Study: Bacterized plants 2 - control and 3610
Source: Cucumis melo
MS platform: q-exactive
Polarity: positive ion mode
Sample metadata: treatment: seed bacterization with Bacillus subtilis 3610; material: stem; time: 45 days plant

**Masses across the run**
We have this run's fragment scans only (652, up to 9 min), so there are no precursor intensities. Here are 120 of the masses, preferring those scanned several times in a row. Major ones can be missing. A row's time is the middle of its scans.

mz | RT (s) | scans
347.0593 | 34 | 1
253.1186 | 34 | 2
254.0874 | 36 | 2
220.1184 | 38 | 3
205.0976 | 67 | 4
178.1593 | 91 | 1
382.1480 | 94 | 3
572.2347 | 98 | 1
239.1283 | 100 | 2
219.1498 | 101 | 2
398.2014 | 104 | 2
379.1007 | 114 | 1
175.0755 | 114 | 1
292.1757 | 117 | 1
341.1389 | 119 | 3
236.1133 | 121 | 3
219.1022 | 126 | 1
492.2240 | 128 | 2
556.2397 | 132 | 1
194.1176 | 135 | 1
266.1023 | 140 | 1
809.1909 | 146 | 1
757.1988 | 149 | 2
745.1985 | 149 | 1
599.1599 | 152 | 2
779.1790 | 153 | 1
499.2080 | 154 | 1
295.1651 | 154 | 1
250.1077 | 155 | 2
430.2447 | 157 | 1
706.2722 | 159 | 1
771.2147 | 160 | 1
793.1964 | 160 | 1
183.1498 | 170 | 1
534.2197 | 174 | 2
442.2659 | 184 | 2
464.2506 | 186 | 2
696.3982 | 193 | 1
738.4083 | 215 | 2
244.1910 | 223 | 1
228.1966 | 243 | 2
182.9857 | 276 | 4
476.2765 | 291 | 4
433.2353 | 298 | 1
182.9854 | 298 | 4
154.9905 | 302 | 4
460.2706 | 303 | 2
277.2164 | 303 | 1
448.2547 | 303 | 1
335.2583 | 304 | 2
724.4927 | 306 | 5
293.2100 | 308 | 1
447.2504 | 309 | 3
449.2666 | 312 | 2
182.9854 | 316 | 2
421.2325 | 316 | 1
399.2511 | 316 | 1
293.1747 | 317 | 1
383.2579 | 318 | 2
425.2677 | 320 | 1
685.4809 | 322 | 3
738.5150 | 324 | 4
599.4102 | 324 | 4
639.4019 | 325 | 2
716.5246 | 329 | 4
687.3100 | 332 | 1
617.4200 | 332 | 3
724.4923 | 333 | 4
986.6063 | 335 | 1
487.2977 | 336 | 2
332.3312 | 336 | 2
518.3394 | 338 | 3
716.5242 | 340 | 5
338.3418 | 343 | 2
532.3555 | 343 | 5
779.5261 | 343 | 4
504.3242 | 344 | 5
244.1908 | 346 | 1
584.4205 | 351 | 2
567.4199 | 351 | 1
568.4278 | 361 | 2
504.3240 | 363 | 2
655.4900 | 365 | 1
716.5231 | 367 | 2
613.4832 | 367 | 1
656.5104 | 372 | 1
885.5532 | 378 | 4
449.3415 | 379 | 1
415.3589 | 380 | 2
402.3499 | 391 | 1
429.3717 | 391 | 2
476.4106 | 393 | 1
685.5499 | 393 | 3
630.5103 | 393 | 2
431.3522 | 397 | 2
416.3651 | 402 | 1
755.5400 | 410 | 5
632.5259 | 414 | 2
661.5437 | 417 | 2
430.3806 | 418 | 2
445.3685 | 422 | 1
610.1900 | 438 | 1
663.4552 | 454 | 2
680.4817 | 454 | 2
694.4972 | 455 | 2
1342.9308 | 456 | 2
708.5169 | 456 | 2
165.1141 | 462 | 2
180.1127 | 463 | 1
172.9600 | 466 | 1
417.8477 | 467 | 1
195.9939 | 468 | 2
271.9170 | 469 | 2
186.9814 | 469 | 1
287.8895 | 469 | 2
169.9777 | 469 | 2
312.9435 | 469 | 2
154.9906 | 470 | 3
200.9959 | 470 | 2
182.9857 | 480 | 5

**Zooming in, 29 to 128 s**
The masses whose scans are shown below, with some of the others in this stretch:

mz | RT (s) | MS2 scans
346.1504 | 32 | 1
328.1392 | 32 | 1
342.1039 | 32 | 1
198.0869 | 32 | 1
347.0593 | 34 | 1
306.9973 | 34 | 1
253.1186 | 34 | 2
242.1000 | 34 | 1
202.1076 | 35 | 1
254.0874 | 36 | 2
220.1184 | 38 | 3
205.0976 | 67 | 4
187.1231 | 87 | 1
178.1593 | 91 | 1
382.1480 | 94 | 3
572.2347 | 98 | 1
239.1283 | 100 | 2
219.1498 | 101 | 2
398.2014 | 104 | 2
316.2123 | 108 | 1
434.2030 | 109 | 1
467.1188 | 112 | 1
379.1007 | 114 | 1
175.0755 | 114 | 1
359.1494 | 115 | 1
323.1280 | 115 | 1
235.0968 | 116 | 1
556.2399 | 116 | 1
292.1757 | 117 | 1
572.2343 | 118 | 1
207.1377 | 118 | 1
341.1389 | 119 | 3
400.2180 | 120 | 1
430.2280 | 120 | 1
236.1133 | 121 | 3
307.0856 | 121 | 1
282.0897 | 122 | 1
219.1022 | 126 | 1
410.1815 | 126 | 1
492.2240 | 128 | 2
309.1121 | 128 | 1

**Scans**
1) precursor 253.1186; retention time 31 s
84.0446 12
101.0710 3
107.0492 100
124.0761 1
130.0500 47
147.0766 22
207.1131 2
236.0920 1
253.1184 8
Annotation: C12H17N2O4+; most likely C12H16N2O4 as [M+H]+. No structure assigned. Estimated probability 0.99.
Annotated peaks: 84.0446 C4H6NO+; 107.0492 C7H7O+; 130.0500 C5H8NO3+; 147.0766 C5H11N2O3+; 253.1184 C12H17N2O4+ precursor
Possible structures for C12H16N2O4 [M+H]+ (probability): NC(CCC(=O)NCc1ccc(O)cc1)C(=O)O 42%; NC(CCC(=O)NCc1ccccc1O)C(=O)O 7%; none of these 51%

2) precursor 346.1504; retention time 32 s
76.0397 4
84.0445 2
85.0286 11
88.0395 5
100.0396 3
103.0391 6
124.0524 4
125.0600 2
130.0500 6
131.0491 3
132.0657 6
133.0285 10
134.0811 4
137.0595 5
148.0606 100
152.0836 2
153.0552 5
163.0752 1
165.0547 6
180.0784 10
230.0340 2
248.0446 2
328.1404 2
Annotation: Formula only (level 4): ion C15H24NO8+; adduct uncertain.
Annotated peaks: 85.0286 C4H5O2+; 88.0395 C3H6NO2+; 103.0391 C4H7O3+; 130.0500 C5H8NO3+; 132.0657 C5H10NO3+; 133.0285 C8H5O2+; 137.0595 C8H9O2+; 148.0606 C5H10NO4+; 153.0552 C8H9O3+; 165.0547 C9H9O3+; 180.0784 C10H12O3+•

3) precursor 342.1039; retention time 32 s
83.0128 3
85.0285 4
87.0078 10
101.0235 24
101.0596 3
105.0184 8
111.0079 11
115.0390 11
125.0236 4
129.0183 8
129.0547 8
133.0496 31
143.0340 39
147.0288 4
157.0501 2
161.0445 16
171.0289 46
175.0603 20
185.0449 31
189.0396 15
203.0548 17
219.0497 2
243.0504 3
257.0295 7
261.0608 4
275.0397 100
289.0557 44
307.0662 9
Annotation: C11H20NO11+; most likely C11H16O11 as [M+NH4]+. No structure assigned. Estimated probability 0.98.
Annotated peaks: 87.0078 C3H3O3+; 101.0235 C4H5O3+; 105.0184 C3H5O4+; 111.0079 C5H3O3+; 115.0390 C5H7O3+; 125.0236 C6H5O3+; 129.0183 C5H5O4+; 129.0547 C6H9O3+; 133.0496 C5H9O4+; 143.0340 C6H7O4+; 161.0445 C6H9O5+; 171.0289 C7H7O5+; 175.0603 C7H11O5+; 185.0449 C8H9O5+; 189.0396 C7H9O6+; 203.0548 C8H11O6+; 257.0295 C10H9O8+; 261.0608 C10H13O8+; 275.0397 C10H11O9+; 289.0557 C11H13O9+ loss of 2 H2O + NH3; 307.0662 C11H15O10+ loss of H2O + NH3

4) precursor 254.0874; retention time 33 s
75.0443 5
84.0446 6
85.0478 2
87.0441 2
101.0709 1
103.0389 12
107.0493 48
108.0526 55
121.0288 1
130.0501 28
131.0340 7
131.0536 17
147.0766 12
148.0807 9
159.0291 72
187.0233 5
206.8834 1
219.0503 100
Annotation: Ion formula C8H16NO8+; adduct and structure open. Estimated probability 1.00.
Annotated peaks: 75.0443 C3H7O2+; 103.0389 C4H7O3+; 107.0493 C7H7O+; 131.0340 C5H7O4+; 159.0291 C6H7O5+; 187.0233 C7H7O6+; 219.0503 C8H11O7+ loss of H2O + NH3

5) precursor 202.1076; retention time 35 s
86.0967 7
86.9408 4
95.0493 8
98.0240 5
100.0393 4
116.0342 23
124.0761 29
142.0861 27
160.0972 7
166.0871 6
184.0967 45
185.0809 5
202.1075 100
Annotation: Ion formula C9H16NO4+; adduct and structure open. Estimated probability 1.00.
Annotated peaks: 86.0967 C5H12N+; 95.0493 C6H7O+; 98.0240 C4H4NO2+; 100.0393 C4H6NO2+; 116.0342 C4H6NO3+ loss of C5H10O; 124.0761 C7H10NO+ loss of C2H6O3; 142.0861 C7H12NO2+ loss of C2H4O2; 160.0972 C7H14NO3+ loss of C2H2O; 166.0871 C9H12NO2+ loss of 2 H2O; 184.0967 C9H14NO3+ loss of H2O; 185.0809 C9H13O4+ loss of NH3; 202.1075 C9H16NO4+ precursor

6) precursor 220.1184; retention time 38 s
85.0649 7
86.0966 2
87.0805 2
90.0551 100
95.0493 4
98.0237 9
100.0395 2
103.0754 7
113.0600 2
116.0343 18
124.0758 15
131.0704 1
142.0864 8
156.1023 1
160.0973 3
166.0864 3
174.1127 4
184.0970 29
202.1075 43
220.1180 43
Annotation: Level 2: pantothenic acid | C9H17NO5 | [M+H]+ | CC(C)(CO)C(O)C(=O)NCCC(=O)O Stereochemistry is not determined.
Annotated peaks: 85.0649 C5H9O+; 86.0966 C5H12N+; 87.0805 C5H11O+; 90.0551 C3H8NO2+; 95.0493 C6H7O+; 98.0237 C4H4NO2+; 100.0395 C4H6NO2+; 103.0754 C5H11O2+ (*C(O)C(C)(C)CO); 113.0600 C6H9O2+; 116.0343 C4H6NO3+ (*C(=O)NCCC(=O)O); 124.0758 C7H10NO+; 131.0704 C6H11O3+ (*C(=O)C(O)C(C)(C)CO); 142.0864 C7H12NO2+ loss of C2H6O3; 156.1023 C8H14NO2+ loss of CH2O2 + H2O; 160.0973 C7H14NO3+ (*CNC(=O)C(O)C(C)(C)CO); 166.0864 C9H12NO2+ loss of 3 H2O; 174.1127 C8H16NO3+ loss of CH2O2; 184.0970 C9H14NO3+ loss of 2 H2O; 202.1075 C9H16NO4+ loss of H2O; 220.1180 C9H18NO5+ precursor

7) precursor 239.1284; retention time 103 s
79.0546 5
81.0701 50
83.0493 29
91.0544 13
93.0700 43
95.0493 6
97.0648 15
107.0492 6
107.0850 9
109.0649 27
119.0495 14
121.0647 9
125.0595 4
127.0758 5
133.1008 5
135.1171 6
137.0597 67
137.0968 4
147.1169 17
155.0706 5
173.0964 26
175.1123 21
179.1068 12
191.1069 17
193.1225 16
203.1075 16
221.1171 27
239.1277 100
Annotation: C13H19O4+; most likely C13H18O4 as [M+H]+. No structure assigned. Estimated probability 0.76.
Annotated peaks: 79.0546 C6H7+; 81.0701 C6H9+; 83.0493 C5H7O+; 91.0544 C7H7+; 93.0700 C7H9+; 95.0493 C6H7O+; 97.0648 C6H9O+; 107.0492 C7H7O+; 107.0850 C8H11+; 109.0649 C7H9O+; 119.0495 C8H7O+; 121.0647 C8H9O+; 125.0595 C7H9O2+; 127.0758 C7H11O2+; 133.1008 C10H13+; 135.1171 C10H15+; 137.0597 C8H9O2+; 137.0968 C9H13O+; 147.1169 C11H15+ loss of C2H4O4; 155.0706 C8H11O3+ loss of C5H8O; 173.0964 C12H13O+; 175.1123 C12H15O+ loss of CH2O2 + H2O; 179.1068 C11H15O2+ loss of C2H4O2; 191.1069 C12H15O2+ loss of CH4O2; 193.1225 C12H17O2+ loss of CH2O2; 203.1075 C13H15O2+ loss of 2 H2O; 221.1171 C13H17O3+ loss of H2O; 239.1277 C13H19O4+ precursor

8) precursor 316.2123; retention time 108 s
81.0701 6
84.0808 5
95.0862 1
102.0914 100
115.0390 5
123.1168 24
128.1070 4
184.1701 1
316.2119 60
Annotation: C16H30NO5+; most likely C16H29NO5 as [M+H]+. No structure assigned. Estimated probability 0.91.
Annotated peaks: 81.0701 C6H9+; 84.0808 C5H10N+; 102.0914 C5H12NO+; 115.0390 C5H7O3+; 123.1168 C9H15+; 128.1070 C7H14NO+; 316.2119 C16H30NO5+ precursor
Possible structures for C16H29NO5 [M+H]+ (probability): COC(=O)CCC(=O)OCCN1C(C)(C)CC(O)CC1(C)C 11%; CC1(C)CC(OC(=O)CCCC(=O)O)CC(C)(C)N1CCO (in silico) 3%; COC(=O)CCC(=O)OC1CC(C)(C)N(CCO)C(C)(C)C1 (in silico) 3%; none of these 83%

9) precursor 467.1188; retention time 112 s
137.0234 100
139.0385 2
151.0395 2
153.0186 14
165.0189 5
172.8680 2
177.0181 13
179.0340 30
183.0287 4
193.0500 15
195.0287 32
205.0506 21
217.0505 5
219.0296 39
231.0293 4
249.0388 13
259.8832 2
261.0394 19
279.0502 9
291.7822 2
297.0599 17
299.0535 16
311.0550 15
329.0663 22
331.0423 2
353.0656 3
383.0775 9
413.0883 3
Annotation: C21H23O12+; most likely C21H22O12 as [M+H]+. No structure assigned. Estimated probability 0.99.
Annotated peaks: 137.0234 C7H5O3+; 153.0186 C7H5O4+; 165.0189 C8H5O4+; 177.0181 C9H5O4+; 179.0340 C9H7O4+; 183.0287 C8H7O5+; 193.0500 C10H9O4+; 195.0287 C9H7O5+; 205.0506 C11H9O4+; 217.0505 C12H9O4+; 219.0296 C11H7O5+; 249.0388 C12H9O6+; 261.0394 C13H9O6+; 279.0502 C13H11O7+; 297.0599 C13H13O8+; 329.0663 C17H13O7+; 383.0775 C20H15O8+

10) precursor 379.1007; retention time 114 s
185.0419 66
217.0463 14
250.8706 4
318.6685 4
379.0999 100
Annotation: C16H20NaO9+; most likely C16H20O9 as [M+Na]+. No structure assigned. Estimated probability 0.97.
Annotated peaks: 185.0419 C6H10NaO5+; 379.0999 C16H20NaO9+ precursor
Possible structures for C16H20O9 [M+Na]+ (probability): Feruloyl Hexoside, COc1cc(C=CC(=O)OC2OC(CO)C(O)C(O)C2O)ccc1O 11%; COc1cc(C=CC(=O)O)ccc1OC1OC(CO)C(O)C(O)C1O 7%; none of these 82%

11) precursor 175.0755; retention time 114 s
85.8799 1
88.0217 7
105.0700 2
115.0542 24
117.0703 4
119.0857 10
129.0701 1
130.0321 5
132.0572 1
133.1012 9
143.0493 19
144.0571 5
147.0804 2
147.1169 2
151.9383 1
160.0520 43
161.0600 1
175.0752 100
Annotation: Ion formula C11H11O2+; adduct and structure open. Estimated probability 1.00.
Annotated peaks: 105.0700 C8H9+ loss of C3H2O2; 115.0542 C9H7+ loss of C2H4O2; 117.0703 C9H9+ loss of C2H2O2; 119.0857 C9H11+ loss of C2O2; 143.0493 C10H7O+ loss of CH4O; 144.0571 C10H8O+•; 147.0804 C10H11O+ loss of CO; 160.0520 C10H8O2+•; 175.0752 C11H11O2+ precursor

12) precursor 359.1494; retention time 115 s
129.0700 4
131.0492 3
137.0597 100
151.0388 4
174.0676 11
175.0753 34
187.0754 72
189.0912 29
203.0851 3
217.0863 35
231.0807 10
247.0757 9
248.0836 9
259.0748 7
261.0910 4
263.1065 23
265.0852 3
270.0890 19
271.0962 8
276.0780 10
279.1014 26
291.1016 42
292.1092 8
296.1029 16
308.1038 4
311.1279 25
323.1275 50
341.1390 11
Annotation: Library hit: pinoresinol; C20H22O6; [M+H]+; COc1cc(C2OCC3C(c4ccc(O)c(OC)c4)OCC23)ccc1O. Isomers are not excluded.
Annotated peaks: 129.0700 C10H9+; 137.0597 C8H9O2+; 174.0676 C11H10O2+•; 175.0753 C11H11O2+; 187.0754 C12H11O2+; 189.0912 C12H13O2+; 217.0863 C13H13O3+; 231.0807 C17H11O+; 247.0757 C17H11O2+; 259.0748 C18H11O2+; 263.1065 C18H15O2+; 265.0852 C17H13O3+; 270.0890 C16H14O4+•; 271.0962 C16H15O4+ loss of C4H8O2; 279.1014 C18H15O3+; 291.1016 C19H15O3+; 311.1279 C19H19O4+ loss of CH4O2; 323.1275 C20H19O4+ loss of 2 H2O; 341.1390 C20H21O5+ loss of H2O

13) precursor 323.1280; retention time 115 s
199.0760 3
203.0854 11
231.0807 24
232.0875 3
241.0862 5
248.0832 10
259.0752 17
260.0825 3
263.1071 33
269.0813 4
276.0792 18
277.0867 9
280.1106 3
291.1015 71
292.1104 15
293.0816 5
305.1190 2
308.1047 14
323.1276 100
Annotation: Elutes with scan 12, and together they fit one molecule, C20H22O6, as [M+H]+ there and [M+H-2H2O]+ here. That would make the ion C20H19O4+.
Annotated peaks: 203.0854 C16H11+; 231.0807 C17H11O+ loss of C3H8O3; 241.0862 C15H13O3+ loss of C5H6O; 248.0832 C17H12O2+•; 259.0752 C18H11O2+; 263.1071 C18H15O2+ loss of C2H4O2; 269.0813 C16H13O4+ loss of C4H6; 276.0792 C18H12O3+•; 277.0867 C18H13O3+ loss of C2H6O; 291.1015 C19H15O3+ loss of CH4O; 292.1104 C19H16O3+•; 293.0816 C18H13O4+ loss of C2H6; 308.1047 C19H16O4+•; 323.1276 C20H19O4+ precursor

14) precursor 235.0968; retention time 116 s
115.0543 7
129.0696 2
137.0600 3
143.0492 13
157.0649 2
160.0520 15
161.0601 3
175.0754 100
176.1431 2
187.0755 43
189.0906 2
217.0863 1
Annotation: Ion formula C13H15O4+; adduct and structure open. Estimated probability 1.00.
Annotated peaks: 115.0543 C9H7+; 143.0492 C10H7O+ loss of C3H8O3; 160.0520 C10H8O2+•; 175.0754 C11H11O2+ loss of C2H4O2; 187.0755 C12H11O2+ loss of CH4O2

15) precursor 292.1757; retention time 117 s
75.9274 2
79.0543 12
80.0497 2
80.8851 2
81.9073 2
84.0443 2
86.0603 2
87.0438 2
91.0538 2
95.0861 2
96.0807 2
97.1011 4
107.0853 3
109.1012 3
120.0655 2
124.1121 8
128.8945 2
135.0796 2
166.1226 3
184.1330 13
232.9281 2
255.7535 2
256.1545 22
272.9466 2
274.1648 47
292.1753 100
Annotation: Ion formula C13H26NO6+; adduct and structure open. Estimated probability 0.99.
Annotated peaks: 79.0543 C6H7+; 80.0497 C5H6N+; 84.0443 C4H6NO+; 86.0603 C4H8NO+; 87.0438 C4H7O2+; 95.0861 C7H11+; 96.0807 C6H10N+; 97.1011 C7H13+; 107.0853 C8H11+; 109.1012 C8H13+; 120.0655 C4H10NO3+; 124.1121 C8H14N+; 135.0796 C9H11O+; 166.1226 C10H16NO+; 184.1330 C10H18NO2+; 256.1545 C13H22NO4+ loss of 2 H2O; 274.1648 C13H24NO5+ loss of H2O; 292.1753 C13H26NO6+ precursor
Possible structures for C13H25NO6 [M+H]+ (probability): O=C(O)CCCCCCCC(=O)NC(CO)(CO)CO (in silico) 7%; O=C(O)CCCCCCCC(=O)NCC(O)C(O)CO (in silico) 3%; none of these 90%

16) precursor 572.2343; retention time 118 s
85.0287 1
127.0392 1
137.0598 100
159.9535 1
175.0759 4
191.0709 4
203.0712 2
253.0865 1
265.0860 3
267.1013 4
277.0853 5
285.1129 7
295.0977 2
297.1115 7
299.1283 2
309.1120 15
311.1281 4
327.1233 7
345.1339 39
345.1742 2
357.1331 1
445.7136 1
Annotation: C26H38NO13+; most likely C26H34O13 as [M+NH4]+. No structure assigned. Estimated probability 0.99.
Annotated peaks: 137.0598 C8H9O2+; 175.0759 C11H11O2+; 191.0709 C11H11O3+; 277.0853 C18H13O3+; 285.1129 C17H17O4+; 297.1115 C18H17O4+; 309.1120 C19H17O4+; 311.1281 C19H19O4+; 345.1339 C19H21O6+
Possible structures for C26H34O13 [M+NH4]+ (probability): COc1cc(C2OCC(O)(Cc3ccc(OC4OC(CO)C(O)C(O)C4O)c(OC)c3)C2(O)CO)ccc1O 6%; COc1cc(CC2(O)COC(c3ccc(OC4OC(CO)C(O)C(O)C4O)c(OC)c3)C2(O)CO)ccc1O 4%; none of these 90%

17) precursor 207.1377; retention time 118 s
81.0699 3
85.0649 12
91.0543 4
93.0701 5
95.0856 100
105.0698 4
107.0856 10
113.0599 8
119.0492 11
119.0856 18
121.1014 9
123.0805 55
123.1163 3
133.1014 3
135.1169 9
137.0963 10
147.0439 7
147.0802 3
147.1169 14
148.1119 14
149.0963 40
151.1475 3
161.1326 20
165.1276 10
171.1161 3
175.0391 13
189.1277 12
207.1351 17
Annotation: Ion formula C13H19O2+; adduct and structure open. Estimated probability 0.99.
Annotated peaks: 85.0649 C5H9O+; 91.0543 C7H7+; 93.0701 C7H9+; 95.0856 C7H11+; 105.0698 C8H9+; 107.0856 C8H11+; 113.0599 C6H9O2+ loss of C7H10; 119.0492 C8H7O+ loss of C5H12O; 119.0856 C9H11+ loss of C4H8O2; 121.1014 C9H13+ loss of C4H6O2; 123.0805 C8H11O+ loss of C5H8O; 135.1169 C10H15+ loss of C3H4O2; 137.0963 C9H13O+ loss of C4H6O; 147.1169 C11H15+ loss of C2H4O2; 149.0963 C10H13O+ loss of C3H6O; 161.1326 C12H17+ loss of CH2O2; 165.1276 C11H17O+ loss of C2H2O; 189.1277 C13H17O+ loss of H2O

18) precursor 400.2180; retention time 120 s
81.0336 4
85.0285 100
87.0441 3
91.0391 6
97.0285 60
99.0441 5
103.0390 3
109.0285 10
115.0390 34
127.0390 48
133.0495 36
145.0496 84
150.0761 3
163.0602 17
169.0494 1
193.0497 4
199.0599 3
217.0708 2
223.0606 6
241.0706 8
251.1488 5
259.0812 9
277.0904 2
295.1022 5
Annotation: C16H34NO10+; most likely C16H30O10 as [M+NH4]+. No structure assigned. Estimated probability 1.00.
Annotated peaks: 81.0336 C5H5O+; 85.0285 C4H5O2+; 91.0391 C3H7O3+; 97.0285 C5H5O2+; 99.0441 C5H7O2+; 109.0285 C6H5O2+; 115.0390 C5H7O3+; 127.0390 C6H7O3+; 133.0495 C5H9O4+; 145.0496 C6H9O4+; 163.0602 C6H11O5+; 251.1488 C11H23O6+
Possible structures for C16H30O10 [M+NH4]+ (probability): CC(C)CCOC1OC(COC2OCC(O)C(O)C2O)C(O)C(O)C1O 13%; CCCCCOC1OC(COC2OCC(O)C(O)C2O)C(O)C(O)C1O (in silico) 7%; none of these 80%

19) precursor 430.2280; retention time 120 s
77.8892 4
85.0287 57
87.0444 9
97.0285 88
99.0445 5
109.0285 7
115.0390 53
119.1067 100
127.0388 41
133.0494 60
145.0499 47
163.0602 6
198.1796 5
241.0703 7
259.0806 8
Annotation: C17H36NO11+; most likely C17H32O11 as [M+NH4]+. No structure assigned. Estimated probability 0.99.
Annotated peaks: 85.0287 C4H5O2+; 87.0444 C4H7O2+; 97.0285 C5H5O2+; 99.0445 C5H7O2+; 109.0285 C6H5O2+; 115.0390 C5H7O3+; 119.1067 C6H15O2+; 127.0388 C6H7O3+; 133.0494 C5H9O4+; 145.0499 C6H9O4+; 163.0602 C6H11O5+

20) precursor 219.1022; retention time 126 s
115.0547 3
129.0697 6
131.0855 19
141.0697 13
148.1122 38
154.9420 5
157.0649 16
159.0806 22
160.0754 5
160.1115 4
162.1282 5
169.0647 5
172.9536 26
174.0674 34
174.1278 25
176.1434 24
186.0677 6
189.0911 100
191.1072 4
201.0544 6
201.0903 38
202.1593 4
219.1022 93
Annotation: Ion formula C13H15O3+; adduct and structure open. Estimated probability 1.00.
Annotated peaks: 129.0697 C10H9+ loss of C3H6O3; 131.0855 C10H11+ loss of C3H4O3; 141.0697 C11H9+ loss of C2H6O3; 157.0649 C11H9O+ loss of C2H6O2; 159.0806 C11H11O+ loss of C2H4O2; 169.0647 C12H9O+; 174.0674 C11H10O2+•; 189.0911 C12H13O2+ loss of CH2O; 201.0903 C13H13O2+ loss of H2O; 219.1022 C13H15O3+ precursor
Possible structures for C13H16O4 [M+H-H2O]+ (probability): CC(=O)c1ccc2c(c1)C(O)C(C(C)(C)O)O2 18%; COc1cc(CO)cc2c1OC(C)(CO)C=C2 (in silico) 5%; none of these 77%

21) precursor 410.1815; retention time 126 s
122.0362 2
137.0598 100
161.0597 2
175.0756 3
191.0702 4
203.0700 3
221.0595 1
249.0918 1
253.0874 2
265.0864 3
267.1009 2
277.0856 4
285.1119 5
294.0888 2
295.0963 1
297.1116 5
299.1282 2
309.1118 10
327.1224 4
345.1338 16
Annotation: C20H28NO8+; most likely C20H24O8 as [M+NH4]+. No structure assigned. Estimated probability 0.95.
Annotated peaks: 137.0598 C8H9O2+; 191.0702 C11H11O3+; 277.0856 C18H13O3+; 285.1119 C17H17O4+; 297.1116 C18H17O4+; 309.1118 C19H17O4+; 327.1224 C19H19O5+; 345.1338 C19H21O6+
Possible structures for C20H24O8 [M+NH4]+ (probability): Massoniresinol, COc1cc(CC2(O)COC(c3ccc(O)c(OC)c3)C2(O)CO)ccc1O 9%; COc1cc(C2Oc3c(OC)cc(C(O)C(O)CO)cc3C2CO)ccc1O 6%; none of these 85%

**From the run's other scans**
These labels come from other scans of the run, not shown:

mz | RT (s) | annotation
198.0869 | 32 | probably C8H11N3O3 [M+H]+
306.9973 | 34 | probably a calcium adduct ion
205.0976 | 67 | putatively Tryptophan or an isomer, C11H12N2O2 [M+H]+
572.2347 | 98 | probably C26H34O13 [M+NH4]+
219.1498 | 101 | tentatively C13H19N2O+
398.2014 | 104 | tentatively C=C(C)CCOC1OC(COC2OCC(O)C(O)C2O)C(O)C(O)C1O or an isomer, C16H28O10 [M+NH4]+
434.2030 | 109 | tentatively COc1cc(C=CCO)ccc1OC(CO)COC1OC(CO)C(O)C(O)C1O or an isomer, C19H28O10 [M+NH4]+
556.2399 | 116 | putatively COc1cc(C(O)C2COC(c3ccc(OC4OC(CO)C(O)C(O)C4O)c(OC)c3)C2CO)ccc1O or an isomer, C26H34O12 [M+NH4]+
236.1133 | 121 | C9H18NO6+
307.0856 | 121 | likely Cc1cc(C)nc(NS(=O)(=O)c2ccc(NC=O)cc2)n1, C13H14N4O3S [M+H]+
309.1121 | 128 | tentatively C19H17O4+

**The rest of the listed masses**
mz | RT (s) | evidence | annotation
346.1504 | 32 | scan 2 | C15H24NO8+
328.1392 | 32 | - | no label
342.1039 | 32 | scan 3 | probably C11H16O11 [M+NH4]+
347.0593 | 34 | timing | probably [M+Na]+ of the molecule that gives 342.1039 (C11H16O11)
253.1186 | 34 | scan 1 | probably C12H16N2O4 [M+H]+
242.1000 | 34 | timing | probably [M+Na]+ of the molecule that gives 220.1184 (putatively pantothenic acid)
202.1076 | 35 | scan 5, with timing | probably [M+H-H2O]+ of the molecule that gives 220.1184 (putatively pantothenic acid)
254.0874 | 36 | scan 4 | C8H16NO8+
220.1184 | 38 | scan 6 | putatively pantothenic acid, C9H17NO5 [M+H]+
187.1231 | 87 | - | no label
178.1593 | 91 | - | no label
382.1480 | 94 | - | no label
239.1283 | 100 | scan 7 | probably C13H18O4 [M+H]+
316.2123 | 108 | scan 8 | probably C16H29NO5 [M+H]+
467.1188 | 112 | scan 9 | probably C21H22O12 [M+H]+
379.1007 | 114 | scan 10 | probably C16H20O9 [M+Na]+
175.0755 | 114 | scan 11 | C11H11O2+
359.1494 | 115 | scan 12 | putatively pinoresinol, C20H22O6 [M+H]+
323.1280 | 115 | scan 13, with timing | probably [M+H-2H2O]+ of the molecule that gives 359.1494 (putatively pinoresinol)
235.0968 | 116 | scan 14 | C13H15O4+
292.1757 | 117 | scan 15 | C13H26NO6+
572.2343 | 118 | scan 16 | probably C26H34O13 [M+NH4]+
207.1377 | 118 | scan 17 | C13H19O2+
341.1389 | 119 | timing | probably [M+H-H2O]+ of the molecule that gives 359.1494 (putatively pinoresinol)
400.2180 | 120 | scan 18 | probably C16H30O10 [M+NH4]+
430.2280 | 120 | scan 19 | probably C17H32O11 [M+NH4]+
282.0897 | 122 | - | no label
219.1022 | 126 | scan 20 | C13H15O3+
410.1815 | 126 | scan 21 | probably C20H24O8 [M+NH4]+
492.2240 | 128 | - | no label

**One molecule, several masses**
- At 32 s, 2 masses probably come from one molecule, C11H16O11: 342.1039 [M+NH4]+ and 347.0593 [M+Na]+.
- At 38 s, 3 masses probably come from one molecule, putatively pantothenic acid (C9H17NO5): 220.1184 [M+H]+, 242.1000 [M+Na]+ and 202.1076 [M+H-H2O]+.
- At 115 s, 3 masses probably come from one molecule, putatively pinoresinol (C20H22O6): 359.1494 [M+H]+, 341.1389 [M+H-H2O]+ and 323.1280 [M+H-2H2O]+.